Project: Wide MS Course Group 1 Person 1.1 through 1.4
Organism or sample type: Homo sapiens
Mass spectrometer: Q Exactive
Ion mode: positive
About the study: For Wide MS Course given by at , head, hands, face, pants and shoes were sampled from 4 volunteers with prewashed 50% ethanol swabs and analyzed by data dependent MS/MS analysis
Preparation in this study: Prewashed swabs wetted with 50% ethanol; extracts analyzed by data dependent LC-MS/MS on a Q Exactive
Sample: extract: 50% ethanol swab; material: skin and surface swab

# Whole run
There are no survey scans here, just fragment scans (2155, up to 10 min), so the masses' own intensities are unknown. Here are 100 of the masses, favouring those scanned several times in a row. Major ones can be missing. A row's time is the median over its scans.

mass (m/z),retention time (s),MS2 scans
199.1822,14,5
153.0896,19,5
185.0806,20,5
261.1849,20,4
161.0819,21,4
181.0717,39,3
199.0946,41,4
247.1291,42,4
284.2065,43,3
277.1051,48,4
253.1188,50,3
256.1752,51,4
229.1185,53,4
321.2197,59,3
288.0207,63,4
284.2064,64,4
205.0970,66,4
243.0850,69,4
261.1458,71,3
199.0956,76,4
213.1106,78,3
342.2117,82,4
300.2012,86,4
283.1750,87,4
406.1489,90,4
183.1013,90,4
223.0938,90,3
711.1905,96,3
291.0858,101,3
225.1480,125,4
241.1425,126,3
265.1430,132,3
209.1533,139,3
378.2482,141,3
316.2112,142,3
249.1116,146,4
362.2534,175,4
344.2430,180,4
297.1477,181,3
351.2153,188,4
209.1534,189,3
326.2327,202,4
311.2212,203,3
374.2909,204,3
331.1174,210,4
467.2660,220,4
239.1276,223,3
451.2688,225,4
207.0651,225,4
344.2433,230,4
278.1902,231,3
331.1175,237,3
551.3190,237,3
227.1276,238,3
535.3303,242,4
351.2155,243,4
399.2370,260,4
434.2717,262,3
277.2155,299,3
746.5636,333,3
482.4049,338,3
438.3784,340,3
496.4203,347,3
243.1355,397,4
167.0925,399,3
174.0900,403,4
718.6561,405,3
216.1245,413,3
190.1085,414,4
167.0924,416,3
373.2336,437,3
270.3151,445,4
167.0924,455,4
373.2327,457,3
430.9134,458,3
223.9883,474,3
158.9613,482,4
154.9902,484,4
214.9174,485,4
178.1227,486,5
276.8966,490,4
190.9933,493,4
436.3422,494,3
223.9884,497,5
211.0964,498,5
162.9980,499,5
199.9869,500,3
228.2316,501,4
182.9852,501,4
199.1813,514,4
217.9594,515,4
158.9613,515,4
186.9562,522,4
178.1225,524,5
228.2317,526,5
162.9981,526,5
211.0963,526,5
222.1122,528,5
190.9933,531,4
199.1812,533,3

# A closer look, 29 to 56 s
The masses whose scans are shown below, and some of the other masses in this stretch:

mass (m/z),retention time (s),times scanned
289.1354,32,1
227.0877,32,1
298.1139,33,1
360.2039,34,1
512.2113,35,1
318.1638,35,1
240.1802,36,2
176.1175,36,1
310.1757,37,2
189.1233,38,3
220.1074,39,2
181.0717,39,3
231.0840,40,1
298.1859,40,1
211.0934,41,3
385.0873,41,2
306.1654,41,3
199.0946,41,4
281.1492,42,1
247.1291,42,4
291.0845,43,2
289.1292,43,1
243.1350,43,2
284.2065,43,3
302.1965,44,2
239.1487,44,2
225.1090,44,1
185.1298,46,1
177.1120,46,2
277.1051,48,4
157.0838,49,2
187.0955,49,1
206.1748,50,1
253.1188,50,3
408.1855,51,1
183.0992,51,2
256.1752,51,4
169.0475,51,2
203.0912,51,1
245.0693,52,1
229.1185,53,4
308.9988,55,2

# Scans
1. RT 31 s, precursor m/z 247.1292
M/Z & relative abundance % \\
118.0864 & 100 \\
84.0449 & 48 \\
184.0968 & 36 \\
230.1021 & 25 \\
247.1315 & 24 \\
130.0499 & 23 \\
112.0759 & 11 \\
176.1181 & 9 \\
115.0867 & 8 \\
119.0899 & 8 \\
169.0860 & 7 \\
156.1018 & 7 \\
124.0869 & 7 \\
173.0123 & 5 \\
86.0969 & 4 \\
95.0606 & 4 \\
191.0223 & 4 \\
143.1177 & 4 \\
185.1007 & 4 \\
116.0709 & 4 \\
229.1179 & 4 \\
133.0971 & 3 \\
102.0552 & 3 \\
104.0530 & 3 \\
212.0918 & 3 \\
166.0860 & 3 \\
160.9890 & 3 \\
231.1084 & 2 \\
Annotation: Tentatively aspartylleucine, CC(C)CC(NC(=O)C(N)CC(=O)O)C(=O)O or a related isomer (C10H18N2O5, [M+H]+). This scan alone may not settle the call.
Fragment ions:
247.1315 C10H19N2O5+ (precursor)
230.1021 C10H16NO5+ loss of NH3
184.0968 C9H14NO3+ loss of CH5NO2
169.0860 C9H13O3+ loss of CH6N2O2
156.1018 C8H14NO2+ loss of C2H5NO3
143.1177 C7H15N2O+
130.0499 C5H8NO3+
118.0864 C5H12NO2+
115.0867 C5H11N2O+
112.0759 C6H10NO+
95.0606 C5H7N2+
86.0969 C5H12N+
84.0449 C4H6NO+
Possible structures for C10H18N2O5 [M+H]+ (probability):
aspartylleucine, CC(C)CC(NC(=O)C(N)CC(=O)O)C(=O)O, p=36%
Asp-Ile, CCC(C)C(NC(=O)C(N)CC(=O)O)C(=O)O, p=4%
none of these, p=60%

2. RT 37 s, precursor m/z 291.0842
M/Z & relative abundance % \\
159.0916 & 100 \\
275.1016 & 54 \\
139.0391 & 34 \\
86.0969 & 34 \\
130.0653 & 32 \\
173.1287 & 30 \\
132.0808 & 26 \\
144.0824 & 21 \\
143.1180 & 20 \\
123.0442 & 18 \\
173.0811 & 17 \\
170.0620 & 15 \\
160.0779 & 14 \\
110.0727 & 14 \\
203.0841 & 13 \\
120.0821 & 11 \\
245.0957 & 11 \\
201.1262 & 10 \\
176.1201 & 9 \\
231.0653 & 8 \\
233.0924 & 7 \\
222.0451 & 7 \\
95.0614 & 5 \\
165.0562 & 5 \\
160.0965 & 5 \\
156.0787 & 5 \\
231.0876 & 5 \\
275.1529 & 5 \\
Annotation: By mass alone: 173.0811 C8H13O4+, 159.0916 C10H11N2+, 143.1180 C7H15N2O+, 139.0391 C7H7O3+, 132.0808 C9H10N+, 130.0653 C9H8N+, 123.0442 C7H7O2+, 86.0969 C5H12N+. Often a marker: 159.0916 (tryptophan immonium), 130.0653 (indole methylene), 86.0969 (leucine or isoleucine immonium); isomers are possible.

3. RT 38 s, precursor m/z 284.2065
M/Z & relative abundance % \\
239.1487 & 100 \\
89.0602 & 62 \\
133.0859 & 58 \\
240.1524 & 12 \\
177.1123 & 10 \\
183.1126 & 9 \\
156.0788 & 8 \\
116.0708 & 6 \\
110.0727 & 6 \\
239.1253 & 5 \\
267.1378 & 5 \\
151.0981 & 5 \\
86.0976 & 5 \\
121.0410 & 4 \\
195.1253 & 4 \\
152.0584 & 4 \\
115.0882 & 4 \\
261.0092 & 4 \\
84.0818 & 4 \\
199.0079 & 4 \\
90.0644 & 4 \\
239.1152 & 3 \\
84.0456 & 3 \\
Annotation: Tentatively 3,6,9,12,15-Pentaoxaheptadecan-1-ol, CCOCCOCCOCCOCCOCCO (C12H26O6, [M+NH4]+). Likely class: Organooxygen compounds.
Fragment ions:
239.1487 C10H23O6+ loss of C2H7N
133.0859 C6H13O3+
89.0602 C4H9O2+
Possible structures for C12H26O6 [M+NH4]+ (probability):
3,6,9,12,15-Pentaoxaheptadecan-1-ol, CCOCCOCCOCCOCCOCCO, p=52%
none of these, p=48%

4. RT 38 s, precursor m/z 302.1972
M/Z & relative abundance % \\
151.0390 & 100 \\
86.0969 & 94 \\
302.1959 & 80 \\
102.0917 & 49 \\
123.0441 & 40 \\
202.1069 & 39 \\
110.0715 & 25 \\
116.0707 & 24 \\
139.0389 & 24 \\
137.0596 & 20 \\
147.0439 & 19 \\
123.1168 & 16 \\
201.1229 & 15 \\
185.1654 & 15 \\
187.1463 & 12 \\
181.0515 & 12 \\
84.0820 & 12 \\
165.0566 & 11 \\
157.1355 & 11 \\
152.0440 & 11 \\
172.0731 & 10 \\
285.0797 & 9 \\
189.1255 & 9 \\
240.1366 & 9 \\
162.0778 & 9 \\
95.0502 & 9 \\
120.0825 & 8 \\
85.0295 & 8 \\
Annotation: Ion formula probably C15H28NO5+. This scan alone may not settle the call.
Fragment ions:
302.1959 C15H28NO5+ (precursor)
202.1069 C9H16NO4+
151.0390 C8H7O3+
147.0439 C9H7O2+
139.0389 C7H7O3+
137.0596 C8H9O2+
123.1168 C9H15+
123.0441 C7H7O2+
116.0707 C5H10NO2+
102.0917 C5H12NO+
86.0969 C5H12N+
Possible structures for C15H27NO5 [M+H]+ (probability):
CC1(C)CC(OC(=O)CCC(=O)O)CC(C)(C)N1CCO, p=44%
none of these, p=56%

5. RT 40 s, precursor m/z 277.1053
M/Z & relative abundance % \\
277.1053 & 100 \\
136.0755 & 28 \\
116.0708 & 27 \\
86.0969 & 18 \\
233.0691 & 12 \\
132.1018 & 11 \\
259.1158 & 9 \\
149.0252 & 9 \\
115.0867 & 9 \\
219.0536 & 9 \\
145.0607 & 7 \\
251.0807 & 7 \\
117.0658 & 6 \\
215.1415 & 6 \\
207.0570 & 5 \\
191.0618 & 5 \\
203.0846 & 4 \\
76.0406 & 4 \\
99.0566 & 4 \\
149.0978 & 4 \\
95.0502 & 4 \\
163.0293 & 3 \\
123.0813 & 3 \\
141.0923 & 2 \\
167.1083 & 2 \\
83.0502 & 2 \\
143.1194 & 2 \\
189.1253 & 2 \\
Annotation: By mass alone: 145.0607 C5H9N2O3+, 136.0755 C8H10NO+, 132.1018 C6H14NO2+, 117.0658 C4H9N2O2+, 116.0708 C5H10NO2+, 115.0867 C5H11N2O+, 86.0969 C5H12N+. Often a marker: 136.0755 (tyrosine immonium), 86.0969 (leucine or isoleucine immonium); isomers are possible.

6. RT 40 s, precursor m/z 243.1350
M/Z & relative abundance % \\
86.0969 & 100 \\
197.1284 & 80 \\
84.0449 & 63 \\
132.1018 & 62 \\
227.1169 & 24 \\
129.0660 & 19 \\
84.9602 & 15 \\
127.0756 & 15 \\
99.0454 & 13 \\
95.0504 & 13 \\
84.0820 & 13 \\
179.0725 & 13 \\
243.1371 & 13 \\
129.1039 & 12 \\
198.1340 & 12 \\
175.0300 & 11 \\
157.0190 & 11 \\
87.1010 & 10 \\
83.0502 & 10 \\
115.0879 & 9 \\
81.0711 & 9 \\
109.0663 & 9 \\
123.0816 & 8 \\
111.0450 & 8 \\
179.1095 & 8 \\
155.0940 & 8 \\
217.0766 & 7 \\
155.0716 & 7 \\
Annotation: By mass alone: 132.1018 C6H14NO2+, 129.0660 C5H9N2O2+, 127.0756 C7H11O2+, 86.0969 C5H12N+, 84.0449 C4H6NO+. Often a marker: 86.0969 (leucine or isoleucine immonium), 84.0449 (glutamate or glutamine fragment); isomers are possible.

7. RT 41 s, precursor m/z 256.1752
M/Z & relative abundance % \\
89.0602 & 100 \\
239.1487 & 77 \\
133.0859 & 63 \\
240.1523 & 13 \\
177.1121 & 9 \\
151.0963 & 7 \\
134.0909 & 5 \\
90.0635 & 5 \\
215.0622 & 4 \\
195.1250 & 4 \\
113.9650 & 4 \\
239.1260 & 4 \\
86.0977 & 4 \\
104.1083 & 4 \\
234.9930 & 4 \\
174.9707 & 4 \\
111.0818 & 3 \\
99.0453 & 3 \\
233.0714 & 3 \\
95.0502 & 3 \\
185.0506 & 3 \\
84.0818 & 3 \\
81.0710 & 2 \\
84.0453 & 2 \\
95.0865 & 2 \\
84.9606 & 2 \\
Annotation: Likely pentaethylene glycol, OCCOCCOCCOCCOCCO (C10H22O6, [M+NH4]+). Likely class: Organooxygen compounds.
Fragment ions:
239.1487 C10H23O6+ loss of NH3
177.1121 C8H17O4+ (piece *CCOCCOCCOCCO)
151.0963 C6H15O4+ (piece *OCCOCCOCCO)
133.0859 C6H13O3+ (piece *CCOCCOCCO)
89.0602 C4H9O2+ (piece *CCOCCO)
Possible structures for C10H22O6 [M+NH4]+ (probability):
pentaethylene glycol, OCCOCCOCCOCCOCCO, p=88%
none of these, p=12%

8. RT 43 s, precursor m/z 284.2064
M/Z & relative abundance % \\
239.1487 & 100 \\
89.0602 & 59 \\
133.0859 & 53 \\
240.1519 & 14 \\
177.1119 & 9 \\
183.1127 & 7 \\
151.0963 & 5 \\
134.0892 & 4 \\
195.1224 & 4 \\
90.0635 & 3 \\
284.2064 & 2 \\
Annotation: Tentatively 3,6,9,12,15-Pentaoxaheptadecan-1-ol, CCOCCOCCOCCOCCOCCO (C12H26O6, [M+NH4]+).
Fragment ions:
284.2064 C12H30NO6+ (precursor)
239.1487 C10H23O6+ loss of C2H7N
195.1224 C8H19O5+ loss of C4H11NO
151.0963 C6H15O4+
133.0859 C6H13O3+
89.0602 C4H9O2+
Possible structures for C12H26O6 [M+NH4]+ (probability):
3,6,9,12,15-Pentaoxaheptadecan-1-ol, CCOCCOCCOCCOCCOCCO, p=55%
none of these, p=45%

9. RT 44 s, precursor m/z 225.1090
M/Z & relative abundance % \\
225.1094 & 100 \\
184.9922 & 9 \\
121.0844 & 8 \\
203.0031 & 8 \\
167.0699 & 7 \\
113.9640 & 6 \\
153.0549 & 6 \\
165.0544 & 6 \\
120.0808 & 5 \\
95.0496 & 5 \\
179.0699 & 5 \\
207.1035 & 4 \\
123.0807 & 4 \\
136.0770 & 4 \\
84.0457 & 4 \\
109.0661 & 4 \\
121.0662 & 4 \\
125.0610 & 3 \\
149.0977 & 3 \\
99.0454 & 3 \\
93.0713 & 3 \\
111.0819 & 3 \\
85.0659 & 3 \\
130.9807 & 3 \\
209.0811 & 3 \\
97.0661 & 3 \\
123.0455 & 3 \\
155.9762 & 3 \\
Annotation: Not annotated.

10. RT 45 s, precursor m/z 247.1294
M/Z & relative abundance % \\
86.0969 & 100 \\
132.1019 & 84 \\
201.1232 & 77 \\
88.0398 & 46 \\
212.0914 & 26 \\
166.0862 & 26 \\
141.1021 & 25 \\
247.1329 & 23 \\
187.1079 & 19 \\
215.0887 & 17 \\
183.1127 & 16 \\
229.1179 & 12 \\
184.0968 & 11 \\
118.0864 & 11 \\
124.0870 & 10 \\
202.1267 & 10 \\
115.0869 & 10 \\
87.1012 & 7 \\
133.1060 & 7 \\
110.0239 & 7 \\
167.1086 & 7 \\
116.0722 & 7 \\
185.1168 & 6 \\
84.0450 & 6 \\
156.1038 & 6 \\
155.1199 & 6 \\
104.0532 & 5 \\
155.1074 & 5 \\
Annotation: C10H19N2O5+; most likely C10H18N2O5 as [M+H]+. No structure assigned.
Fragment ions:
229.1179 C10H17N2O4+ loss of H2O
212.0914 C10H14NO4+ loss of H2O + NH3
201.1232 C9H17N2O3+ loss of CH2O2
187.1079 C8H15N2O3+ loss of C2H4O2
184.0968 C9H14NO3+ loss of CH5NO2
183.1127 C9H15N2O2+ loss of CH2O2 + H2O
166.0862 C9H12NO2+
155.1074 C9H15O2+ loss of CH4N2O3
141.1021 C7H13N2O+
132.1019 C6H14NO2+
118.0864 C5H12NO2+
115.0869 C5H11N2O+
110.0239 C5H4NO2+
88.0398 C3H6NO2+
86.0969 C5H12N+
84.0450 C4H6NO+

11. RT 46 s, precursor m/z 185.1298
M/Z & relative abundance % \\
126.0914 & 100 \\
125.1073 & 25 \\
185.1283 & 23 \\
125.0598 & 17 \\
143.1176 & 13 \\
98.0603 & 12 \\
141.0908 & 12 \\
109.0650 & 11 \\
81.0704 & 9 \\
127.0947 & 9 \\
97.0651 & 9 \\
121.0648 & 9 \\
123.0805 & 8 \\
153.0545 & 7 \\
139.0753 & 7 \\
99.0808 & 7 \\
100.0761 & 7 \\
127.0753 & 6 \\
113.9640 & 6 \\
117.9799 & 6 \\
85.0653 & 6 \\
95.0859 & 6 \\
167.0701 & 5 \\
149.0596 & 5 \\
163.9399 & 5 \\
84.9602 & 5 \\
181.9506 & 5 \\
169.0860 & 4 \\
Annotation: By mass alone: 143.1176 C7H15N2O+, 141.0908 C8H13O2+, 127.0753 C7H11O2+, 126.0914 C7H12NO+, 125.0598 C7H9O2+, 109.0650 C7H9O+, 100.0761 C5H10NO+, 99.0808 C6H11O+, 98.0603 C5H8NO+, 97.0651 C6H9O+, 95.0859 C7H11+, 85.0653 C5H9O+, 81.0704 C6H9+.

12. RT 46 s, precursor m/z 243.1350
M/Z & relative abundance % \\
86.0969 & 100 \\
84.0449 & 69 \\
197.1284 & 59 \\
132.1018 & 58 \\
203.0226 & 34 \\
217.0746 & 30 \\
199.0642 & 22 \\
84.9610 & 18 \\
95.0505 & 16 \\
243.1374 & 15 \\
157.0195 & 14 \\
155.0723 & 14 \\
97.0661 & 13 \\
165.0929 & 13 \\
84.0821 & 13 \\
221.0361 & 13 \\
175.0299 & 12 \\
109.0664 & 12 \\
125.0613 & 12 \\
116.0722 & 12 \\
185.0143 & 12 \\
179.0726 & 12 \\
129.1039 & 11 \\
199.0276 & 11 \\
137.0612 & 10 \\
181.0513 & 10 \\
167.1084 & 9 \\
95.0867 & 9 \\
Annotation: By mass alone: 132.1018 C6H14NO2+, 86.0969 C5H12N+, 84.0449 C4H6NO+. Often a marker: 86.0969 (leucine or isoleucine immonium), 84.0449 (glutamate or glutamine fragment); isomers are possible.

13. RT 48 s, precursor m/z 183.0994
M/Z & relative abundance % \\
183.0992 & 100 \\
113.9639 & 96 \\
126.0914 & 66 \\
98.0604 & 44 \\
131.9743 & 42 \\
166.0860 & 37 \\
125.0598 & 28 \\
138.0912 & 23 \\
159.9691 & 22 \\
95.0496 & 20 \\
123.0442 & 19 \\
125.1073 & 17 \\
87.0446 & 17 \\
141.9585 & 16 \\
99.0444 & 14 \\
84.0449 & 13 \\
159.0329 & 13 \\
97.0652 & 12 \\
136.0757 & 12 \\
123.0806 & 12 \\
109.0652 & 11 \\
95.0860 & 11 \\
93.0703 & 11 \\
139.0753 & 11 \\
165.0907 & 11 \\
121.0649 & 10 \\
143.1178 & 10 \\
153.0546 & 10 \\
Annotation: Composition C6H11N6O+; not identified further.

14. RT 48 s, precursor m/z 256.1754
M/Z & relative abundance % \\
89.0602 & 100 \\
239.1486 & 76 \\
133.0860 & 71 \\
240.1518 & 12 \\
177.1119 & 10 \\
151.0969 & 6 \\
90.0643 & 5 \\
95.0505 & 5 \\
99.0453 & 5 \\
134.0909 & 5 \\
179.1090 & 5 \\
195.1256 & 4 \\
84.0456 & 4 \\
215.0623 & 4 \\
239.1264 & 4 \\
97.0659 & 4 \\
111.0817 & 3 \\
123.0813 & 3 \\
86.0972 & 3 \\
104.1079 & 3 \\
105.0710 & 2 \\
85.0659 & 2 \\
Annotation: Likely pentaethylene glycol, OCCOCCOCCOCCOCCO (C10H22O6, [M+NH4]+). Likely class: Organooxygen compounds.
Fragment ions:
239.1486 C10H23O6+ loss of NH3
177.1119 C8H17O4+ (piece *CCOCCOCCOCCO)
151.0969 C6H15O4+ (piece *OCCOCCOCCO)
133.0860 C6H13O3+ (piece *CCOCCOCCO)
89.0602 C4H9O2+ (piece *CCOCCO)
Possible structures for C10H22O6 [M+NH4]+ (probability):
pentaethylene glycol, OCCOCCOCCOCCOCCO, p=88%
none of these, p=12%

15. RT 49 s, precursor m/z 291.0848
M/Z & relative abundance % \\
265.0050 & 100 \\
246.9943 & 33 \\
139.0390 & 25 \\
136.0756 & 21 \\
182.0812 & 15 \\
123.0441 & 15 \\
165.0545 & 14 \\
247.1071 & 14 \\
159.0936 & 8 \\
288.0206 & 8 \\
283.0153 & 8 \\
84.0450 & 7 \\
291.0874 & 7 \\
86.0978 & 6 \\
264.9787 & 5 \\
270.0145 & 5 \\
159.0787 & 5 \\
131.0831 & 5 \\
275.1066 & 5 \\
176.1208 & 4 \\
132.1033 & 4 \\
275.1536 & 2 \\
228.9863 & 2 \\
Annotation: Composition C15H15O6+; not identified further. This scan alone may not settle the call. Some main peaks are unassigned, so the spectrum may be mixed.

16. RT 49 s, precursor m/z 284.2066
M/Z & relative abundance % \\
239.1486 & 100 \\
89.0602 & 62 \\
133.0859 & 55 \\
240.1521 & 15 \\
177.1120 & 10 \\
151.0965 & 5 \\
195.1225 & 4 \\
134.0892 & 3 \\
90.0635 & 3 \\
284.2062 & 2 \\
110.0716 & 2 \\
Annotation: Tentatively 3,6,9,12,15-Pentaoxaheptadecan-1-ol, CCOCCOCCOCCOCCOCCO (C12H26O6, [M+NH4]+). Likely class: Organooxygen compounds.
Fragment ions:
284.2062 C12H30NO6+ (precursor)
239.1486 C10H23O6+ loss of C2H7N
151.0965 C6H15O4+
133.0859 C6H13O3+
89.0602 C4H9O2+
Possible structures for C12H26O6 [M+NH4]+ (probability):
3,6,9,12,15-Pentaoxaheptadecan-1-ol, CCOCCOCCOCCOCCOCCO, p=55%
none of these, p=45%

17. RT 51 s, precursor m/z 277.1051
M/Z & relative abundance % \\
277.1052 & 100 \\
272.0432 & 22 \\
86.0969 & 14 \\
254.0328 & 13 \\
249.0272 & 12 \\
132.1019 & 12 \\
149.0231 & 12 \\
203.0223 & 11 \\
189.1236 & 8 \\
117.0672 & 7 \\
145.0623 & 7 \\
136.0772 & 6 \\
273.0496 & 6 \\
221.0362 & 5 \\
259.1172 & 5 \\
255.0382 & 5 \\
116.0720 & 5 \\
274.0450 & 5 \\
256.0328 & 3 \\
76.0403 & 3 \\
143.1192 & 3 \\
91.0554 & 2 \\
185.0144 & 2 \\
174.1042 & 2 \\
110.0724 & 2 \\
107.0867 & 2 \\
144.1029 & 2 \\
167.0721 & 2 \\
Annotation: Comes out with scan 7, and together they fit one molecule, C10H22O6, as [M+NH4]+ there and [M+K]+ here. From this scan alone: Neutral losses: C5H8O4 to 145.0623. By mass alone: 132.1019 C6H14NO2+, 86.0969 C5H12N+. Often a marker: 86.0969 (leucine or isoleucine immonium); isomers are possible.

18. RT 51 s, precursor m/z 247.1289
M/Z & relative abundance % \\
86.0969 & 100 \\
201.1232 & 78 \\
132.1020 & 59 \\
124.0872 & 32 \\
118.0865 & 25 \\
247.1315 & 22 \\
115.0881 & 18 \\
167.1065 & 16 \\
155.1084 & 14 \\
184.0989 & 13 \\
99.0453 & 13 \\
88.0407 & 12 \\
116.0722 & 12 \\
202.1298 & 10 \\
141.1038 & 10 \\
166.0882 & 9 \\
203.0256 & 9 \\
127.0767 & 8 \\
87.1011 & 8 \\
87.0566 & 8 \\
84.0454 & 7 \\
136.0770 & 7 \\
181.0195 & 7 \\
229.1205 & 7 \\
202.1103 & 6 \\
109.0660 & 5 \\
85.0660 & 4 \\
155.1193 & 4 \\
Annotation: C10H19N2O5+; most likely C10H18N2O5 as [M+H]+. No structure assigned. Likely class: Carboxylic acids and derivatives. This scan alone may not settle the call.
Fragment ions:
247.1315 C10H19N2O5+ (precursor)
201.1232 C9H17N2O3+ loss of CH2O2
132.1020 C6H14NO2+
118.0865 C5H12NO2+
86.0969 C5H12N+
84.0454 C4H6NO+
Possible structures for C10H18N2O5 [M+H]+ (probability):
gamma-glutamylvaline, CC(C)C(NC(=O)CCC(N)C(=O)O)C(=O)O, p=19%
2-amino-5-[[(1S)-1-carboxybutyl]amino]-5-oxopentanoic acid, CCCC(NC(=O)CCC(N)C(=O)O)C(=O)O, p=11%
aspartylleucine, CC(C)CC(NC(=O)C(N)CC(=O)O)C(=O)O, p=5%
none of these, p=65%

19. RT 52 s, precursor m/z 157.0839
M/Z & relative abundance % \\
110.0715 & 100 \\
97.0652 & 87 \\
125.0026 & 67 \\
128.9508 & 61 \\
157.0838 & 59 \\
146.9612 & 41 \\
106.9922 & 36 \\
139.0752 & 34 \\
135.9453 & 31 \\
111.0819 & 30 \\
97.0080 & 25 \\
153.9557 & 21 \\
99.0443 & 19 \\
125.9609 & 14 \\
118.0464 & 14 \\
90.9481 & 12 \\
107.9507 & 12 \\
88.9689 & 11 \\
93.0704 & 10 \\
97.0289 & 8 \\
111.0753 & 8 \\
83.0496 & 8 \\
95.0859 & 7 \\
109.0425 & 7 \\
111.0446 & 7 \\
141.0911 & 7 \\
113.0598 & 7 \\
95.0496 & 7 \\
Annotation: Ion formula probably C6H14NaO3+. The call may need more than this one scan.

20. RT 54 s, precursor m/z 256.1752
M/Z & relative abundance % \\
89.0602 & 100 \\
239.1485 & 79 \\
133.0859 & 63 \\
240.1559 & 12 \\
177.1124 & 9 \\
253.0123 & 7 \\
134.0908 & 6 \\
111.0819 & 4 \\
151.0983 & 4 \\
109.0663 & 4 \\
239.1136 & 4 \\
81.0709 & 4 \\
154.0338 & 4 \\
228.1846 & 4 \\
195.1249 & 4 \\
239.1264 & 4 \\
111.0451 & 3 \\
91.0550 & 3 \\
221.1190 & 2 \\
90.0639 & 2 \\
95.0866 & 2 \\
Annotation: Likely pentaethylene glycol, OCCOCCOCCOCCOCCO (C10H22O6, [M+NH4]+). Likely class: Organooxygen compounds.
Fragment ions:
239.1485 C10H23O6+ loss of NH3
177.1124 C8H17O4+ (piece *CCOCCOCCOCCO)
133.0859 C6H13O3+ (piece *CCOCCOCCO)
89.0602 C4H9O2+ (piece *CCOCCO)
Possible structures for C10H22O6 [M+NH4]+ (probability):
pentaethylene glycol, OCCOCCOCCOCCOCCO, p=88%
none of these, p=12%

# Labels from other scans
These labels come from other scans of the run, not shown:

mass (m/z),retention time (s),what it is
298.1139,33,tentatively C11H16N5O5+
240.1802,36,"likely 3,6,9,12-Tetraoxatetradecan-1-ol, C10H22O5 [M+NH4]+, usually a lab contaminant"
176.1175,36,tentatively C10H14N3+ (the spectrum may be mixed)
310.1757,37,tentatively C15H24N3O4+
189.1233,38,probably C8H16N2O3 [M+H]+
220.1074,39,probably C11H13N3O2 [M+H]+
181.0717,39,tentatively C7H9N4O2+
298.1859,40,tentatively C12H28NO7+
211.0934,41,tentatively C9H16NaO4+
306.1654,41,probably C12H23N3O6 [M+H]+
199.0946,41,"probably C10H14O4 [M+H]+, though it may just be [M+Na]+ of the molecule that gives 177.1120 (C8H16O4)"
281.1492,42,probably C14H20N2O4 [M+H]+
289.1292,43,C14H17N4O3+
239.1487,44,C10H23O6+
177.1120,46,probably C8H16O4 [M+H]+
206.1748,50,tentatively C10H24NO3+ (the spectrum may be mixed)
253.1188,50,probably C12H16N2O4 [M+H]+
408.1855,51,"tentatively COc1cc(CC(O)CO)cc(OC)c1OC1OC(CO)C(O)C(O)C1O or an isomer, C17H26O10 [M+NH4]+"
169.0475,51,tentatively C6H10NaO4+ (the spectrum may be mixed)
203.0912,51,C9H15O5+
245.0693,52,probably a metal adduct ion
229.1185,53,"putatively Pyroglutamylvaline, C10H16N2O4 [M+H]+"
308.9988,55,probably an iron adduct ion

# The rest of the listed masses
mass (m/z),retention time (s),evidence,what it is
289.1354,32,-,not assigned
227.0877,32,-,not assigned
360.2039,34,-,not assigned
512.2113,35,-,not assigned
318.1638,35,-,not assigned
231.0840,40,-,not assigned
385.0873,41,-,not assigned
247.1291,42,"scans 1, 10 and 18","tentatively aspartylleucine or an isomer, C10H18N2O5 [M+H]+"
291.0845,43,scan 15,probably C15H15O6+ (the spectrum may be mixed)
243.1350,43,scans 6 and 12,not assigned
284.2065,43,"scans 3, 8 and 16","tentatively 3,6,9,12,15-Pentaoxaheptadecan-1-ol, C12H26O6 [M+NH4]+, usually a lab contaminant"
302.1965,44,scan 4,tentatively C15H28NO5+
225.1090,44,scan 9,not assigned
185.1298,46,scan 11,not assigned
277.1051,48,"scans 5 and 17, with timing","probably [M+K]+ of the molecule that gives 256.1752 (likely pentaethylene glycol), usually a lab contaminant"
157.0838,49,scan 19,tentatively C6H14NaO3+
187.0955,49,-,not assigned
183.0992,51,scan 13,probably C6H11N6O+
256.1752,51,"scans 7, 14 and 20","likely pentaethylene glycol, C10H22O6 [M+NH4]+, usually a lab contaminant"

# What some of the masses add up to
- At 51 s, 2 masses probably come from one molecule, likely pentaethylene glycol (C10H22O6), usually a lab contaminant: 256.1752 [M+NH4]+ and 277.1051 [M+K]+.